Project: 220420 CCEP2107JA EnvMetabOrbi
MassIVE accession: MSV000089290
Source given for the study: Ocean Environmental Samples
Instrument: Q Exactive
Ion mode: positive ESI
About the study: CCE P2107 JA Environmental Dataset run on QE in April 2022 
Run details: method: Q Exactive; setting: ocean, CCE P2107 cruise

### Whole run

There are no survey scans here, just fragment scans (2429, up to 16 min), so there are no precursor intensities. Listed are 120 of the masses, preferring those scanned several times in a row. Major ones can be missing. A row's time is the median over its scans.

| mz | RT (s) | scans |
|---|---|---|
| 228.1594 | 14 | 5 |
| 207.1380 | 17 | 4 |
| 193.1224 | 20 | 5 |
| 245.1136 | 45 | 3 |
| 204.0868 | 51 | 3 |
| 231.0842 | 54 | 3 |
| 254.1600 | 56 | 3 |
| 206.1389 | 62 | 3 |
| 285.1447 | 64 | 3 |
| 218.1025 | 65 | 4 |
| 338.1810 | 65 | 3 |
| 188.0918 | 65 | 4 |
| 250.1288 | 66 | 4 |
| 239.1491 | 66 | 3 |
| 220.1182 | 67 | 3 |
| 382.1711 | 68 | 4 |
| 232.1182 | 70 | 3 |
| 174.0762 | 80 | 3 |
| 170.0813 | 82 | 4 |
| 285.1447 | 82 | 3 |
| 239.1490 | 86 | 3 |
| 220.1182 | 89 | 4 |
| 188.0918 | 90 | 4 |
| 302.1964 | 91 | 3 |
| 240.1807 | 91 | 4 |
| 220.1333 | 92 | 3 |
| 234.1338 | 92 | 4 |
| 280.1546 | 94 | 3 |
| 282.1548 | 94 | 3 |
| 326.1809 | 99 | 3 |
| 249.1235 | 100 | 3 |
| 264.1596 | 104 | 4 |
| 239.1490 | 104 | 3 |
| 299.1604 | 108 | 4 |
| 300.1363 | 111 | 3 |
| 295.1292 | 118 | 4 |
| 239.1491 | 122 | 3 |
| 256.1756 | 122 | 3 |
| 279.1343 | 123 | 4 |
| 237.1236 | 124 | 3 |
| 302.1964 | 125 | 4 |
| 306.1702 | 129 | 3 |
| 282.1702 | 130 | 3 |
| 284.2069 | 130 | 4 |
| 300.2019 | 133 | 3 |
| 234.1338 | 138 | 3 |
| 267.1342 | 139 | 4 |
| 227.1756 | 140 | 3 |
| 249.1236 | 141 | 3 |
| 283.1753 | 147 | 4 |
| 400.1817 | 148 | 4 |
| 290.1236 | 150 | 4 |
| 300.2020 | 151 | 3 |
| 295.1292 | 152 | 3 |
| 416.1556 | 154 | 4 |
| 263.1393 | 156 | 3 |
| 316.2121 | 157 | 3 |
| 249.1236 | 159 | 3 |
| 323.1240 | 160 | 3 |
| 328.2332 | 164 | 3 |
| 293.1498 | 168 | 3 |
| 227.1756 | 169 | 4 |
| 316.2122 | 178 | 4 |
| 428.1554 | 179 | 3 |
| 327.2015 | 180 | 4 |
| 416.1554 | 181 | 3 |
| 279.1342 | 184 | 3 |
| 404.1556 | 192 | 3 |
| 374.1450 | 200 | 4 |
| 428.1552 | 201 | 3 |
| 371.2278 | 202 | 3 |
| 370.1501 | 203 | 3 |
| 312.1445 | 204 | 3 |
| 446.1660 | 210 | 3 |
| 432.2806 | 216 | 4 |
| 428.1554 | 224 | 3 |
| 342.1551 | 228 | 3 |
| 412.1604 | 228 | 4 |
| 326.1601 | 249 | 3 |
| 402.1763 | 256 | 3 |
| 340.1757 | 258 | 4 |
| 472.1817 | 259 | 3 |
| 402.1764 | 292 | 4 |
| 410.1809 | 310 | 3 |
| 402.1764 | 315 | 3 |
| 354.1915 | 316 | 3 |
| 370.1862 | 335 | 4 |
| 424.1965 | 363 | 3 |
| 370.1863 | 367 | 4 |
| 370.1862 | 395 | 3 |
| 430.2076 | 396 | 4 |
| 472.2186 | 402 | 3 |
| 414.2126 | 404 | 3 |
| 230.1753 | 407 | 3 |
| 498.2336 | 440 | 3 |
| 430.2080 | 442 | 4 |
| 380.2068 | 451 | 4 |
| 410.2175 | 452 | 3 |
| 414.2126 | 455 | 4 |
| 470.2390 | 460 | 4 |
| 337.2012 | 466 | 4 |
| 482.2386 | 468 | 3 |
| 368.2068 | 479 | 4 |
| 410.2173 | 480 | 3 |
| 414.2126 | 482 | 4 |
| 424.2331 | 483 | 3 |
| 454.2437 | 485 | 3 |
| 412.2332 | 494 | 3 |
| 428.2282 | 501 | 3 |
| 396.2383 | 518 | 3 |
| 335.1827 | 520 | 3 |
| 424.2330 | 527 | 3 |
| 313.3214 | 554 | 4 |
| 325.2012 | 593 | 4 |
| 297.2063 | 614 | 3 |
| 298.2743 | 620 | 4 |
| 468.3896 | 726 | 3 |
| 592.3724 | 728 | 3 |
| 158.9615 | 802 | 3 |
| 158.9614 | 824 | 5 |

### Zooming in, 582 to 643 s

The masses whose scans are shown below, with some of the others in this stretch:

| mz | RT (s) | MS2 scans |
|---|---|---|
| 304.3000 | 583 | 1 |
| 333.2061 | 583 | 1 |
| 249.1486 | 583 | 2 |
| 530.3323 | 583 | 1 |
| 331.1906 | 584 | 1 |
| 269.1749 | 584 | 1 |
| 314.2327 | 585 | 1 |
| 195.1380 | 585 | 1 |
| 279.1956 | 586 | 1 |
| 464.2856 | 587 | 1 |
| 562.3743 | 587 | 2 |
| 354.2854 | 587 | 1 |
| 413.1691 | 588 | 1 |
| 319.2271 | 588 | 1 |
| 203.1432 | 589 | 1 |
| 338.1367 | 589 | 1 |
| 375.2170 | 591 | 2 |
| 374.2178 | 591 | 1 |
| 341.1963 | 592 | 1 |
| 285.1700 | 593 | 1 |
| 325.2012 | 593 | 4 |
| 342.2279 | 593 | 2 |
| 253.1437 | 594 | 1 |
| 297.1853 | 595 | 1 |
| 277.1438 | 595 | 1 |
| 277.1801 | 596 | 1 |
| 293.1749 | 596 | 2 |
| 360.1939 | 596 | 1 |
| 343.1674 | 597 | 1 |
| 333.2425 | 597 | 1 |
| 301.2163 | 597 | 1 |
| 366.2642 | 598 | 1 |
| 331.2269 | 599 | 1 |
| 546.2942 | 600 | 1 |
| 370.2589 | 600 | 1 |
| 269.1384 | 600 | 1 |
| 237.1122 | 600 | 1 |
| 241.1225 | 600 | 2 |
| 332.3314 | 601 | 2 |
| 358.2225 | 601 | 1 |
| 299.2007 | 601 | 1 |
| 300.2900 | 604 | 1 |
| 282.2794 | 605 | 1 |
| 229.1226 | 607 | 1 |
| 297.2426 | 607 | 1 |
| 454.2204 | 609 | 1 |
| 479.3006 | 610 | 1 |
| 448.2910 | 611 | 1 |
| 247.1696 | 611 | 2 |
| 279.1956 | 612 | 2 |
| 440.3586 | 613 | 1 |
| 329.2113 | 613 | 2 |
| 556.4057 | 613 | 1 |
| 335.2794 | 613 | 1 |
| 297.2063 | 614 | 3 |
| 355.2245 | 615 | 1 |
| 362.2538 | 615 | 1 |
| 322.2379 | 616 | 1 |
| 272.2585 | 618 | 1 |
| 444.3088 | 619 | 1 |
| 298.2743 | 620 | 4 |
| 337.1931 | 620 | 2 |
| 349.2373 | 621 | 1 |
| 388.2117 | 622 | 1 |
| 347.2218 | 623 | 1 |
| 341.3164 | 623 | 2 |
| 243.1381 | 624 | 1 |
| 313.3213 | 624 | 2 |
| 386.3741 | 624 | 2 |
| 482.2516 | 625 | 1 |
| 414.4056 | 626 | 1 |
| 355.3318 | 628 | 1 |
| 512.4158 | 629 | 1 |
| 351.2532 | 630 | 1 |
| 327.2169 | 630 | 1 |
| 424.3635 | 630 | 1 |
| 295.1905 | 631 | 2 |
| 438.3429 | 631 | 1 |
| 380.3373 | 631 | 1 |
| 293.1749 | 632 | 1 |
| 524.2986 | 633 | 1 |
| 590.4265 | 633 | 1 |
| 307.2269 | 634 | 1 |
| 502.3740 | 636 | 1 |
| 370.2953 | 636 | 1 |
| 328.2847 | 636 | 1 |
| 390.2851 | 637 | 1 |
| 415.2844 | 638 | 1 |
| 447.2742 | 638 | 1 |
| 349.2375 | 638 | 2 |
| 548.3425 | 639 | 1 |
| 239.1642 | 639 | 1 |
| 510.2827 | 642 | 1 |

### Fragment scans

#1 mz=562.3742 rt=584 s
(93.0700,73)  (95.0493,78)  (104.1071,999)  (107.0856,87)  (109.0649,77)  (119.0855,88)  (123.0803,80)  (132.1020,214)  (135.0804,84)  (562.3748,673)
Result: The ion is C32H52NO7+.
Peak assignments:
562.3748 C32H52NO7+ precursor
135.0804 C9H11O+
132.1020 C6H14NO2+
123.0803 C8H11O+
119.0855 C9H11+
109.0649 C7H9O+
107.0856 C8H11+
104.1071 C5H14NO+
95.0493 C6H7O+
93.0700 C7H9+

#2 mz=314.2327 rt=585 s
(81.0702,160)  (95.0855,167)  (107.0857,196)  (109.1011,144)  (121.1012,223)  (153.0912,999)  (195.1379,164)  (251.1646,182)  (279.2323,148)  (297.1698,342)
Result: Tentative composition C17H32NO4+.
Peak assignments:
251.1646 C15H23O3+
195.1379 C12H19O2+
153.0912 C9H13O2+
121.1012 C9H13+
109.1011 C8H13+
107.0857 C8H11+
95.0855 C7H11+
81.0702 C6H9+

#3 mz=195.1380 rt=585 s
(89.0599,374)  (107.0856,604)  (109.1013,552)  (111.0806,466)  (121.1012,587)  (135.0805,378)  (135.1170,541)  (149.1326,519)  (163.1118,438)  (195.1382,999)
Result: The ion is C12H19O2+.
Peak assignments:
195.1382 C12H19O2+ precursor
163.1118 C11H15O+
149.1326 C11H17+
135.1170 C10H15+
135.0805 C9H11O+
121.1012 C9H13+
111.0806 C7H11O+
109.1013 C8H13+
107.0856 C8H11+

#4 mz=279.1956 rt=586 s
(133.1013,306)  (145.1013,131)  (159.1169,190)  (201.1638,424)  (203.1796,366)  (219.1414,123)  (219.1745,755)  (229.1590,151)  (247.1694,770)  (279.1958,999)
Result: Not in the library, but it fragments like Methyl jasmonate (CCC=CCC1C(=O)CCC1CC(=O)OC) offset by +54.0470 = +C4H6. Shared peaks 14, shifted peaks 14. So [M+H]+ of C17H26O3. The scaffold is a hypothesis.
Peak assignments:
279.1958 C17H27O3+ precursor
247.1694 C16H23O2+
229.1590 C16H21O+
219.1745 C15H23O+
203.1796 C15H23+
201.1638 C15H21+
159.1169 C12H15+
145.1013 C11H13+
133.1013 C10H13+

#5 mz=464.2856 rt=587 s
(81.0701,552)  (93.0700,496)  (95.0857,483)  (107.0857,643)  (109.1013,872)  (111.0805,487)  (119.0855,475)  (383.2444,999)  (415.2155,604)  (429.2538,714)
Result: Tentative composition C22H42NO9+. The call may need more than this one scan.
Ranked candidates for C22H38O9 [M+NH4]+:
OCCOCCOCCOCCOCCOCCOCCOCCOc1ccccc1, p=0.41
none of these, p=0.59
Peak assignments:
119.0855 C9H11+
111.0805 C7H11O+
109.1013 C8H13+
107.0857 C8H11+
95.0857 C7H11+
93.0700 C7H9+
81.0701 C6H9+

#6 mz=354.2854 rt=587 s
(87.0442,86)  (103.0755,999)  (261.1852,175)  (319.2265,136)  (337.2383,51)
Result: Tentative composition C17H40NO6+. The call may need more than this one scan.
Peak assignments:
103.0755 C5H11O2+
87.0442 C4H7O2+

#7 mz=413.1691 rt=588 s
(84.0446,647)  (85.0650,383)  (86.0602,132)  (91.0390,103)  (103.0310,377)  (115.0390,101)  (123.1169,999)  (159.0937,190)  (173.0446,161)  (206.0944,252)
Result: Low-mass fragments fit 173.0446 C7H9O5+, 123.1169 C9H15+, 115.0390 C5H7O3+, 91.0390 C3H7O3+, 86.0602 C4H8NO+, 85.0650 C5H9O+, 84.0446 C4H6NO+.

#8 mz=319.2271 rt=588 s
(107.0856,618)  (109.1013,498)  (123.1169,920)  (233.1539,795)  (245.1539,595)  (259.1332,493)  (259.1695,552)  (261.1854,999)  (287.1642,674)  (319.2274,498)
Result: The ion is C20H31O3+.
Peak assignments:
319.2274 C20H31O3+ precursor
261.1854 C17H25O2+
259.1695 C17H23O2+
245.1539 C16H21O2+
233.1539 C15H21O2+
123.1169 C9H15+
109.1013 C8H13+
107.0856 C8H11+

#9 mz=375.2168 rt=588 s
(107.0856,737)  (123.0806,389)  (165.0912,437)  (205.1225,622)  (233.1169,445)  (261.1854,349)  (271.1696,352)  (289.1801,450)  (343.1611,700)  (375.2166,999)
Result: The ion is C22H31O5+.
Ranked candidates:
COC1=CC(C)C2CC3OC(O)CC4C(C)C5OCOC5C(C2(C)C1=O)C34C as [M+H-H2O]+, p=0.06
COC1=CC(C)C2CC3OC(=O)CC4C(C)=C(OC)CC(C2(C)C1=O)C34C as [M+H]+, p=0.06
CCC1C(C)(c2oc(OC)c(C)c(=O)c2C)C2C3(C)C=C(C)C(OO3)C12C as [M+H]+, p=0.04
none of these, p=0.84
Peak assignments:
375.2166 C22H31O5+ precursor
289.1801 C18H25O3+
271.1696 C18H23O2+
261.1854 C17H25O2+
233.1169 C14H17O3+
205.1225 C13H17O2+
165.0912 C10H13O2+
123.0806 C8H11O+
107.0856 C8H11+

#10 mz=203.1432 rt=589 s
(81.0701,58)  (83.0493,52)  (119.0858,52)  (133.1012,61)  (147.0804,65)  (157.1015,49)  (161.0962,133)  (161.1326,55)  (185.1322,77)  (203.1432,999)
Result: The ion is C14H19O+.
Peak assignments:
203.1432 C14H19O+ precursor
185.1322 C14H17+
161.1326 C12H17+
161.0962 C11H13O+
157.1015 C12H13+
147.0804 C10H11O+
133.1012 C10H13+
119.0858 C9H11+
83.0493 C5H7O+
81.0701 C6H9+

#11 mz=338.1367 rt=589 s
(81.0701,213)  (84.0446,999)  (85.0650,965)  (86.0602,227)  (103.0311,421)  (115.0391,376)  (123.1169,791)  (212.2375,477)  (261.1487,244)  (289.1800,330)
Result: Low-mass fragments fit 123.1169 C9H15+, 115.0391 C5H7O3+, 86.0602 C4H8NO+, 85.0650 C5H9O+, 84.0446 C4H6NO+, 81.0701 C6H9+. Formula candidates: C13H25NO7P+, score 0.18.

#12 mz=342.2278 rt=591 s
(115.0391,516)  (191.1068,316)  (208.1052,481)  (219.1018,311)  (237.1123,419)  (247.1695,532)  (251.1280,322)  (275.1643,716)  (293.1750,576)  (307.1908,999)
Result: Ion C18H32NO5+, likely [M+NH4]+ of C18H28O5; structure open.
Peak assignments:
307.1908 C18H27O4+
293.1750 C17H25O4+
275.1643 C17H23O3+
247.1695 C16H23O2+
115.0391 C5H7O3+

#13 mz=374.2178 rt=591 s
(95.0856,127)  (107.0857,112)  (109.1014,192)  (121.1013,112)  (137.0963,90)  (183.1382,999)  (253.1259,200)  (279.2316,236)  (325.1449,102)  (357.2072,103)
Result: Low-mass fragments fit 137.0963 C9H13O+, 121.1013 C9H13+, 109.1014 C8H13+, 107.0857 C8H11+, 95.0856 C7H11+. Formula candidates: C19H36NO2S2+, score 0.48; C18H32NO7+, score 0.27.

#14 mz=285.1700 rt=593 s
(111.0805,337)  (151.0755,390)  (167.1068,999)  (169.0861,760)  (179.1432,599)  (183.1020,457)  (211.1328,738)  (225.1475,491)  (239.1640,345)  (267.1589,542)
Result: Ion C15H25O5+, likely [M+H]+ of C15H24O5; structure open.
Peak assignments:
267.1589 C15H23O4+
239.1640 C14H23O3+
211.1328 C12H19O3+
183.1020 C10H15O3+
179.1432 C12H19O+
169.0861 C9H13O3+
167.1068 C10H15O2+
151.0755 C9H11O2+
111.0805 C7H11O+

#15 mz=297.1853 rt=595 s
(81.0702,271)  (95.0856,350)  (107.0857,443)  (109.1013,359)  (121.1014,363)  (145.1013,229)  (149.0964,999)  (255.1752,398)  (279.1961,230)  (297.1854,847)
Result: The ion is C20H25O2+.
Peak assignments:
297.1854 C20H25O2+ precursor
255.1752 C18H23O+
149.0964 C10H13O+
145.1013 C11H13+
121.1014 C9H13+
109.1013 C8H13+
107.0857 C8H11+
95.0856 C7H11+
81.0702 C6H9+

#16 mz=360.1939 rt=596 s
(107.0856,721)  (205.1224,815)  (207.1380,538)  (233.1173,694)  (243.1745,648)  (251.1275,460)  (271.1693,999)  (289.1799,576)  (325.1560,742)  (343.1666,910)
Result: The ion is C18H31ClNO4+.
Peak assignments:
343.1666 C18H28ClO4+
325.1560 C18H26ClO3+
243.1745 C17H23O+
207.1380 C13H19O2+
107.0856 C8H11+

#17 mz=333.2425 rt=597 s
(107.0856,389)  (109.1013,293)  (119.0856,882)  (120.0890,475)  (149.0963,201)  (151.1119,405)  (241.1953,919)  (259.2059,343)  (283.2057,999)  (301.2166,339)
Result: The ion is C21H33O3+.
Peak assignments:
301.2166 C20H29O2+
283.2057 C20H27O+
259.2059 C18H27O+
241.1953 C18H25+
151.1119 C10H15O+
149.0963 C10H13O+
119.0856 C9H11+
109.1013 C8H13+
107.0856 C8H11+

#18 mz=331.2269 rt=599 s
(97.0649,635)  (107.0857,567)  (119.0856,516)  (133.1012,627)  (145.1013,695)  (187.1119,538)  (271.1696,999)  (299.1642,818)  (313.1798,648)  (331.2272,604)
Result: Ion C21H31O3+, likely [M+H]+ of C21H30O3; structure open.
Peak assignments:
331.2272 C21H31O3+ precursor
271.1696 C18H23O2+
187.1119 C13H15O+
145.1013 C11H13+
133.1012 C10H13+
119.0856 C9H11+
107.0857 C8H11+
97.0649 C6H9O+

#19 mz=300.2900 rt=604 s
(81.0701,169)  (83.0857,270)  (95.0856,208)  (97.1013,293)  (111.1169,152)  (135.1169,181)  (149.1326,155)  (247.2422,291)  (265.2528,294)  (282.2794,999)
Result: The ion is C18H38NO2+.
Peak assignments:
282.2794 C18H36NO+
265.2528 C18H33O+
247.2422 C18H31+
149.1326 C11H17+
135.1169 C10H15+
111.1169 C8H15+
97.1013 C7H13+
95.0856 C7H11+
83.0857 C6H11+
81.0701 C6H9+

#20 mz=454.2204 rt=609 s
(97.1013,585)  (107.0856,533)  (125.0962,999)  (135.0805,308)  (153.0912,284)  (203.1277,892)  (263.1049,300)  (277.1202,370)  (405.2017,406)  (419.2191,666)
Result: Low-mass fragments fit 153.0912 C9H13O2+, 135.0805 C9H11O+, 125.0962 C8H13O+, 107.0856 C8H11+, 97.1013 C7H13+.

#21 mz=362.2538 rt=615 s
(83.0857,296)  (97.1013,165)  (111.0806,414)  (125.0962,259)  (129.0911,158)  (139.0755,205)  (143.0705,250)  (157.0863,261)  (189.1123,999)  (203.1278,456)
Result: Ion C18H36NO6+, likely [M+NH4]+ of C18H32O6; structure open. Likely class: Fatty Acyls.
Peak assignments:
203.1278 C10H19O4+
189.1123 C9H17O4+
157.0863 C8H13O3+
143.0705 C7H11O3+
139.0755 C8H11O2+
129.0911 C7H13O2+
125.0962 C8H13O+
111.0806 C7H11O+
97.1013 C7H13+
83.0857 C6H11+

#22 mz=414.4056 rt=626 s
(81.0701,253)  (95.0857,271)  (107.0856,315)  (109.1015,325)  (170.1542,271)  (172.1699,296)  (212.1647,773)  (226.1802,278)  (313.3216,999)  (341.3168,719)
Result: Low-mass fragments fit 172.1699 C10H22NO+, 170.1542 C10H20NO+, 109.1015 C8H13+, 107.0856 C8H11+, 95.0857 C7H11+, 81.0701 C6H9+. Formula candidates: C24H52N3O2+, score 0.30.

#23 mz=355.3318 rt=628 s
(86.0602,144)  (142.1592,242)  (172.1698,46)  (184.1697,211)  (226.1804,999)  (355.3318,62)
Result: Ion C21H43N2O2+, likely [M+H]+ of C21H42N2O2; structure open. Likely class: Carboxylic acids and derivatives.
Peak assignments:
355.3318 C21H43N2O2+ precursor
226.1804 C13H24NO2+
184.1697 C11H22NO+
172.1698 C10H22NO+
142.1592 C9H20N+
86.0602 C4H8NO+

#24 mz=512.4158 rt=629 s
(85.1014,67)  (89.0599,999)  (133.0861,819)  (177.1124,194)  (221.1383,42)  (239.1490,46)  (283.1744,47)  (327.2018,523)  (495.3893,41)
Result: Ion C26H58NO8+, likely [M+NH4]+ of C26H54O8; structure open. Likely class: Organooxygen compounds.
Peak assignments:
495.3893 C26H55O8+
327.2018 C14H31O8+
283.1744 C12H27O7+
239.1490 C10H23O6+
221.1383 C10H21O5+
177.1124 C8H17O4+
133.0861 C6H13O3+
89.0599 C4H9O2+
85.1014 C6H13+

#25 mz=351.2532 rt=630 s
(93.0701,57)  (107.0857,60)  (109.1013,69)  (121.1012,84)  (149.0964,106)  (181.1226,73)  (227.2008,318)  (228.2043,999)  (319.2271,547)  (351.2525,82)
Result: Ion C21H35O4+, likely [M+H]+ of C21H34O4; structure open. Some main peaks are unassigned, so the spectrum may be mixed.

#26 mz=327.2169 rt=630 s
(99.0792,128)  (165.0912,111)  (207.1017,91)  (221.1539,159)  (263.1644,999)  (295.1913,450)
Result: Tentative composition C18H31O5+.
Peak assignments:
295.1913 C17H27O4+
263.1644 C16H23O3+
221.1539 C14H21O2+
165.0912 C10H13O2+

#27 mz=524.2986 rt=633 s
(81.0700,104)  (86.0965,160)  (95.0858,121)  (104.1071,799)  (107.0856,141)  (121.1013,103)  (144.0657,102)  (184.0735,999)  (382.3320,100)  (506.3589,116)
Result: Tentatively the lipid PC 16:1;O (C24H46NO9P, [M+H]+).
Peak assignments:
382.3320 C23H44NO3+
184.0735 C5H15NO4P+
144.0657 C6H10NO3+
121.1013 C9H13+
107.0856 C8H11+
104.1071 C5H14NO+
95.0858 C7H11+
86.0965 C5H12N+
81.0700 C6H9+

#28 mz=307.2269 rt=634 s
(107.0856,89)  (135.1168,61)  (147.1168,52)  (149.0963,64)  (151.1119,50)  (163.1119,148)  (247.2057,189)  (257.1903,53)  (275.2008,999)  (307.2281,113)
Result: Ion C19H31O3+, likely [M+H]+ of C19H30O3; structure open.
Peak assignments:
307.2281 C19H31O3+ precursor
275.2008 C18H27O2+
257.1903 C18H25O+
247.2057 C17H27O+
163.1119 C11H15O+
151.1119 C10H15O+
149.0963 C10H13O+
147.1168 C11H15+
135.1168 C10H15+
107.0856 C8H11+

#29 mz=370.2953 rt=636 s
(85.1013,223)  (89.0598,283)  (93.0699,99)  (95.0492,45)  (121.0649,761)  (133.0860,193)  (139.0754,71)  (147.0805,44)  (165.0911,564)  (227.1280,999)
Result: Ion C21H40NO4+, likely [M+NH4]+ of C21H36O4; structure open. Likely class: Phenol ethers.
Ranked candidates for C21H36O4 [M+NH4]+:
CCCCCCC(C)(C)c1ccc(OCCOCCOCCO)cc1, p=0.29
none of these, p=0.71
Peak assignments:
227.1280 C12H19O4+
165.0911 C10H13O2+
147.0805 C10H11O+
139.0754 C8H11O2+
121.0649 C8H9O+
95.0492 C6H7O+
93.0699 C7H9+
85.1013 C6H13+

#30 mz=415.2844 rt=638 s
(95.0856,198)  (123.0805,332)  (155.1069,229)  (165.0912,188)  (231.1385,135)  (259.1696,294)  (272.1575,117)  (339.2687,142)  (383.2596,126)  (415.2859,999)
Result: Tentative composition C26H39O4+.
Peak assignments:
415.2859 C26H39O4+ precursor
383.2596 C25H35O3+
339.2687 C24H35O+
259.1696 C17H23O2+
231.1385 C15H19O2+
165.0912 C10H13O2+
155.1069 C9H15O2+
123.0805 C8H11O+
95.0856 C7H11+

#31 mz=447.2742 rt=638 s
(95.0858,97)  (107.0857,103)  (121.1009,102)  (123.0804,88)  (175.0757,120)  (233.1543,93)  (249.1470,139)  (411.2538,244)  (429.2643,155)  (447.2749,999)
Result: The ion is C26H39O6+.
Peak assignments:
447.2749 C26H39O6+ precursor
429.2643 C26H37O5+
411.2538 C26H35O4+
233.1543 C15H21O2+
175.0757 C11H11O2+
123.0804 C8H11O+
121.1009 C9H13+
107.0857 C8H11+
95.0858 C7H11+

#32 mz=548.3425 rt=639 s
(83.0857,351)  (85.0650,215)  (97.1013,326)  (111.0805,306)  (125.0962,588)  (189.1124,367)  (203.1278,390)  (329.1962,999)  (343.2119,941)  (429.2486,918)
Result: Ion C27H50NO10+, likely [M+NH4]+ of C27H46O10; structure open. Likely class: Glycerolipids.
Peak assignments:
429.2486 C22H37O8+
343.2119 C18H31O6+
329.1962 C17H29O6+
203.1278 C10H19O4+
189.1124 C9H17O4+
125.0962 C8H13O+
111.0805 C7H11O+
97.1013 C7H13+
85.0650 C5H9O+
83.0857 C6H11+

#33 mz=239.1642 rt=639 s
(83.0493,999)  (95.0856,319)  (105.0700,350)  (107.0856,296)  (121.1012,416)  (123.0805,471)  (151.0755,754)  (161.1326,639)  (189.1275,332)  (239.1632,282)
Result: Ion C14H23O3+, likely [M+H]+ of C14H22O3; structure open.
Peak assignments:
239.1632 C14H23O3+ precursor
189.1275 C13H17O+
161.1326 C12H17+
151.0755 C9H11O2+
123.0805 C8H11O+
121.1012 C9H13+
107.0856 C8H11+
105.0700 C8H9+
95.0856 C7H11+
83.0493 C5H7O+

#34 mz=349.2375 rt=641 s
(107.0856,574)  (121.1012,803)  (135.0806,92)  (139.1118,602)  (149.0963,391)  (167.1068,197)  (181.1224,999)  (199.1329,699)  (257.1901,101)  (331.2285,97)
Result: The ion is C21H33O4+.
Peak assignments:
257.1901 C18H25O+
199.1329 C11H19O3+
181.1224 C11H17O2+
167.1068 C10H15O2+
149.0963 C10H13O+
139.1118 C9H15O+
135.0806 C9H11O+
121.1012 C9H13+
107.0856 C8H11+

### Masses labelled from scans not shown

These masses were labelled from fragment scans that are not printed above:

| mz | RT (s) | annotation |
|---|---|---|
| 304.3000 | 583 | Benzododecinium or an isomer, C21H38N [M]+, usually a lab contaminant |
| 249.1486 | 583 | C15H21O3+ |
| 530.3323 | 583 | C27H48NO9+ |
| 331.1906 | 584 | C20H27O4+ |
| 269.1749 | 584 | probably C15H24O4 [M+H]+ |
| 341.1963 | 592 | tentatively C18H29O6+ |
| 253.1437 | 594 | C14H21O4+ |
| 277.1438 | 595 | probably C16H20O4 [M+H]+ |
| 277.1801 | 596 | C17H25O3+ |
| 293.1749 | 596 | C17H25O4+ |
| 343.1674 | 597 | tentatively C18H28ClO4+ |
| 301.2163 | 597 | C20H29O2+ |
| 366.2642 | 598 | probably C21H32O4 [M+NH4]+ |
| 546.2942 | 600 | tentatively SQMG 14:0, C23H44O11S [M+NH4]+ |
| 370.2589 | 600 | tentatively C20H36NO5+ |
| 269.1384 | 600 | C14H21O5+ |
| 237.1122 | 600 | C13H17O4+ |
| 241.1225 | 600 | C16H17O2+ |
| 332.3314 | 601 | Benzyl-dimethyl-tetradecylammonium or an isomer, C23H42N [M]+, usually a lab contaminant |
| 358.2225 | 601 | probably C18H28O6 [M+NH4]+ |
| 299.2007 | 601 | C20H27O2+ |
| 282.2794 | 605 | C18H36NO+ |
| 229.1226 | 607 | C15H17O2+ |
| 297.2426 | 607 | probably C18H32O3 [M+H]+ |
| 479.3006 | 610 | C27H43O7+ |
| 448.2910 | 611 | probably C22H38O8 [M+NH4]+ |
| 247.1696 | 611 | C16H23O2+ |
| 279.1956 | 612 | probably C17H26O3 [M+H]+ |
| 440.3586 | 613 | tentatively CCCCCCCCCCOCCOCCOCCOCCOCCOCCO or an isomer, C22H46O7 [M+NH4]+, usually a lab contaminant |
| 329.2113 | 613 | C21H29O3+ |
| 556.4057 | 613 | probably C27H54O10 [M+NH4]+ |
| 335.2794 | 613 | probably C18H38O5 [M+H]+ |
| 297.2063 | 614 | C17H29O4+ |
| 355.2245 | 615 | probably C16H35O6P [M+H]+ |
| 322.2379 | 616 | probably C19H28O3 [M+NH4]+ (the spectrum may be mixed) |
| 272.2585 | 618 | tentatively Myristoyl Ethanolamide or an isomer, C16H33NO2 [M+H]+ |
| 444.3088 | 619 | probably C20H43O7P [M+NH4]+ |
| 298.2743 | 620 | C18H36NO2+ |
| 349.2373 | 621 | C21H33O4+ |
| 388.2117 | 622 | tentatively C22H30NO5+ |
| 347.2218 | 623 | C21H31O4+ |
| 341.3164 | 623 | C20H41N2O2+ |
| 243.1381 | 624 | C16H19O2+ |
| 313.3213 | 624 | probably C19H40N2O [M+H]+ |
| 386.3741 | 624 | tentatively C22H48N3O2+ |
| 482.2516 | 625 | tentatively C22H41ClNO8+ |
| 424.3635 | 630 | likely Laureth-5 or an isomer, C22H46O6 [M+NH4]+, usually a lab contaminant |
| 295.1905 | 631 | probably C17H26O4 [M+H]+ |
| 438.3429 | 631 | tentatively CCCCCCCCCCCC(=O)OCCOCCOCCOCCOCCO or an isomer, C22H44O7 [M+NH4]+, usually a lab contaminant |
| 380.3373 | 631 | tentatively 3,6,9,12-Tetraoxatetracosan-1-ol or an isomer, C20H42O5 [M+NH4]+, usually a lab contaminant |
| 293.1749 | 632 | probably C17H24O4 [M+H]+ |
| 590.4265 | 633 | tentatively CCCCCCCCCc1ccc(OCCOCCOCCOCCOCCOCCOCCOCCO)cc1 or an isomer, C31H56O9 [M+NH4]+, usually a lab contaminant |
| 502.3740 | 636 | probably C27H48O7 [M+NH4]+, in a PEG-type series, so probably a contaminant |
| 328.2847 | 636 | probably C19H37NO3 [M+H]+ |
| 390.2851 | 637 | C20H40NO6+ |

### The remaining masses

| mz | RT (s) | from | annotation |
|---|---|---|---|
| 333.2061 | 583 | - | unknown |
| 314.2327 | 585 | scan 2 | tentatively C17H32NO4+ |
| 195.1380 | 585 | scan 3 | C12H19O2+ |
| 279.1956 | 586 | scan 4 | probably C17H26O3 [M+H]+ |
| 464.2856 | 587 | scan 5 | tentatively C22H42NO9+ |
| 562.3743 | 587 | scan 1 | C32H52NO7+ |
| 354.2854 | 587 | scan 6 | tentatively C17H40NO6+ |
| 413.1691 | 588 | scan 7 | unknown |
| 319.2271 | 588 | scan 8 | C20H31O3+ |
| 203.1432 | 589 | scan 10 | C14H19O+ |
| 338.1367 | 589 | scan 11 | unknown |
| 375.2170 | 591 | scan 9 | C22H31O5+ |
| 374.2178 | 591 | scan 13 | unknown |
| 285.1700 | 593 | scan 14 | probably C15H24O5 [M+H]+ |
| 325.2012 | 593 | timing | probably [M+H]+ of the molecule that gives 342.2279 (C18H28O5) |
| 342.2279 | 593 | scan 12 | probably C18H28O5 [M+NH4]+ |
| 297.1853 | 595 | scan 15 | C20H25O2+ |
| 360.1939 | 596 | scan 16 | C18H31ClNO4+ |
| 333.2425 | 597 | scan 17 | C21H33O3+ |
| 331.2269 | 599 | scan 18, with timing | probably [M+H-H2O]+ of the molecule that gives 366.2642 (C21H32O4) |
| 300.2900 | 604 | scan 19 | C18H38NO2+ |
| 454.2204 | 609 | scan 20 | unknown |
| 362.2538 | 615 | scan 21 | probably C18H32O6 [M+NH4]+ |
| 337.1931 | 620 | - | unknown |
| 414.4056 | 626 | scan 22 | unknown |
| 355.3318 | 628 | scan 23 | probably C21H42N2O2 [M+H]+ |
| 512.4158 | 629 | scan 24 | probably C26H54O8 [M+NH4]+, in a PEG-type series, so probably a contaminant |
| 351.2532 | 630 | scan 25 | probably C21H34O4 [M+H]+ (the spectrum may be mixed) |
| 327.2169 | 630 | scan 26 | tentatively C18H31O5+ |
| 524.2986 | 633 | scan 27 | tentatively PC 16:1;O, C24H46NO9P [M+H]+ |
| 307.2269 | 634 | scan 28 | probably C19H30O3 [M+H]+ |
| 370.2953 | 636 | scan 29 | probably C21H36O4 [M+NH4]+, in a PEG-type series, so probably a contaminant |
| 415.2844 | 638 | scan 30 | tentatively C26H39O4+ |
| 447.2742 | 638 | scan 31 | C26H39O6+ |
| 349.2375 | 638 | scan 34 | C21H33O4+ |
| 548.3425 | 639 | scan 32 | probably C27H46O10 [M+NH4]+ |
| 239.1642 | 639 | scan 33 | probably C14H22O3 [M+H]+ |
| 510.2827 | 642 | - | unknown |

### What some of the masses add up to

- At 593 s, 2 masses probably come from one molecule, C18H28O5: 342.2279 [M+NH4]+ and 325.2012 [M+H]+.
- At 598 s, 2 masses probably come from one molecule, C21H32O4: 366.2642 [M+NH4]+ and 331.2269 [M+H-H2O]+.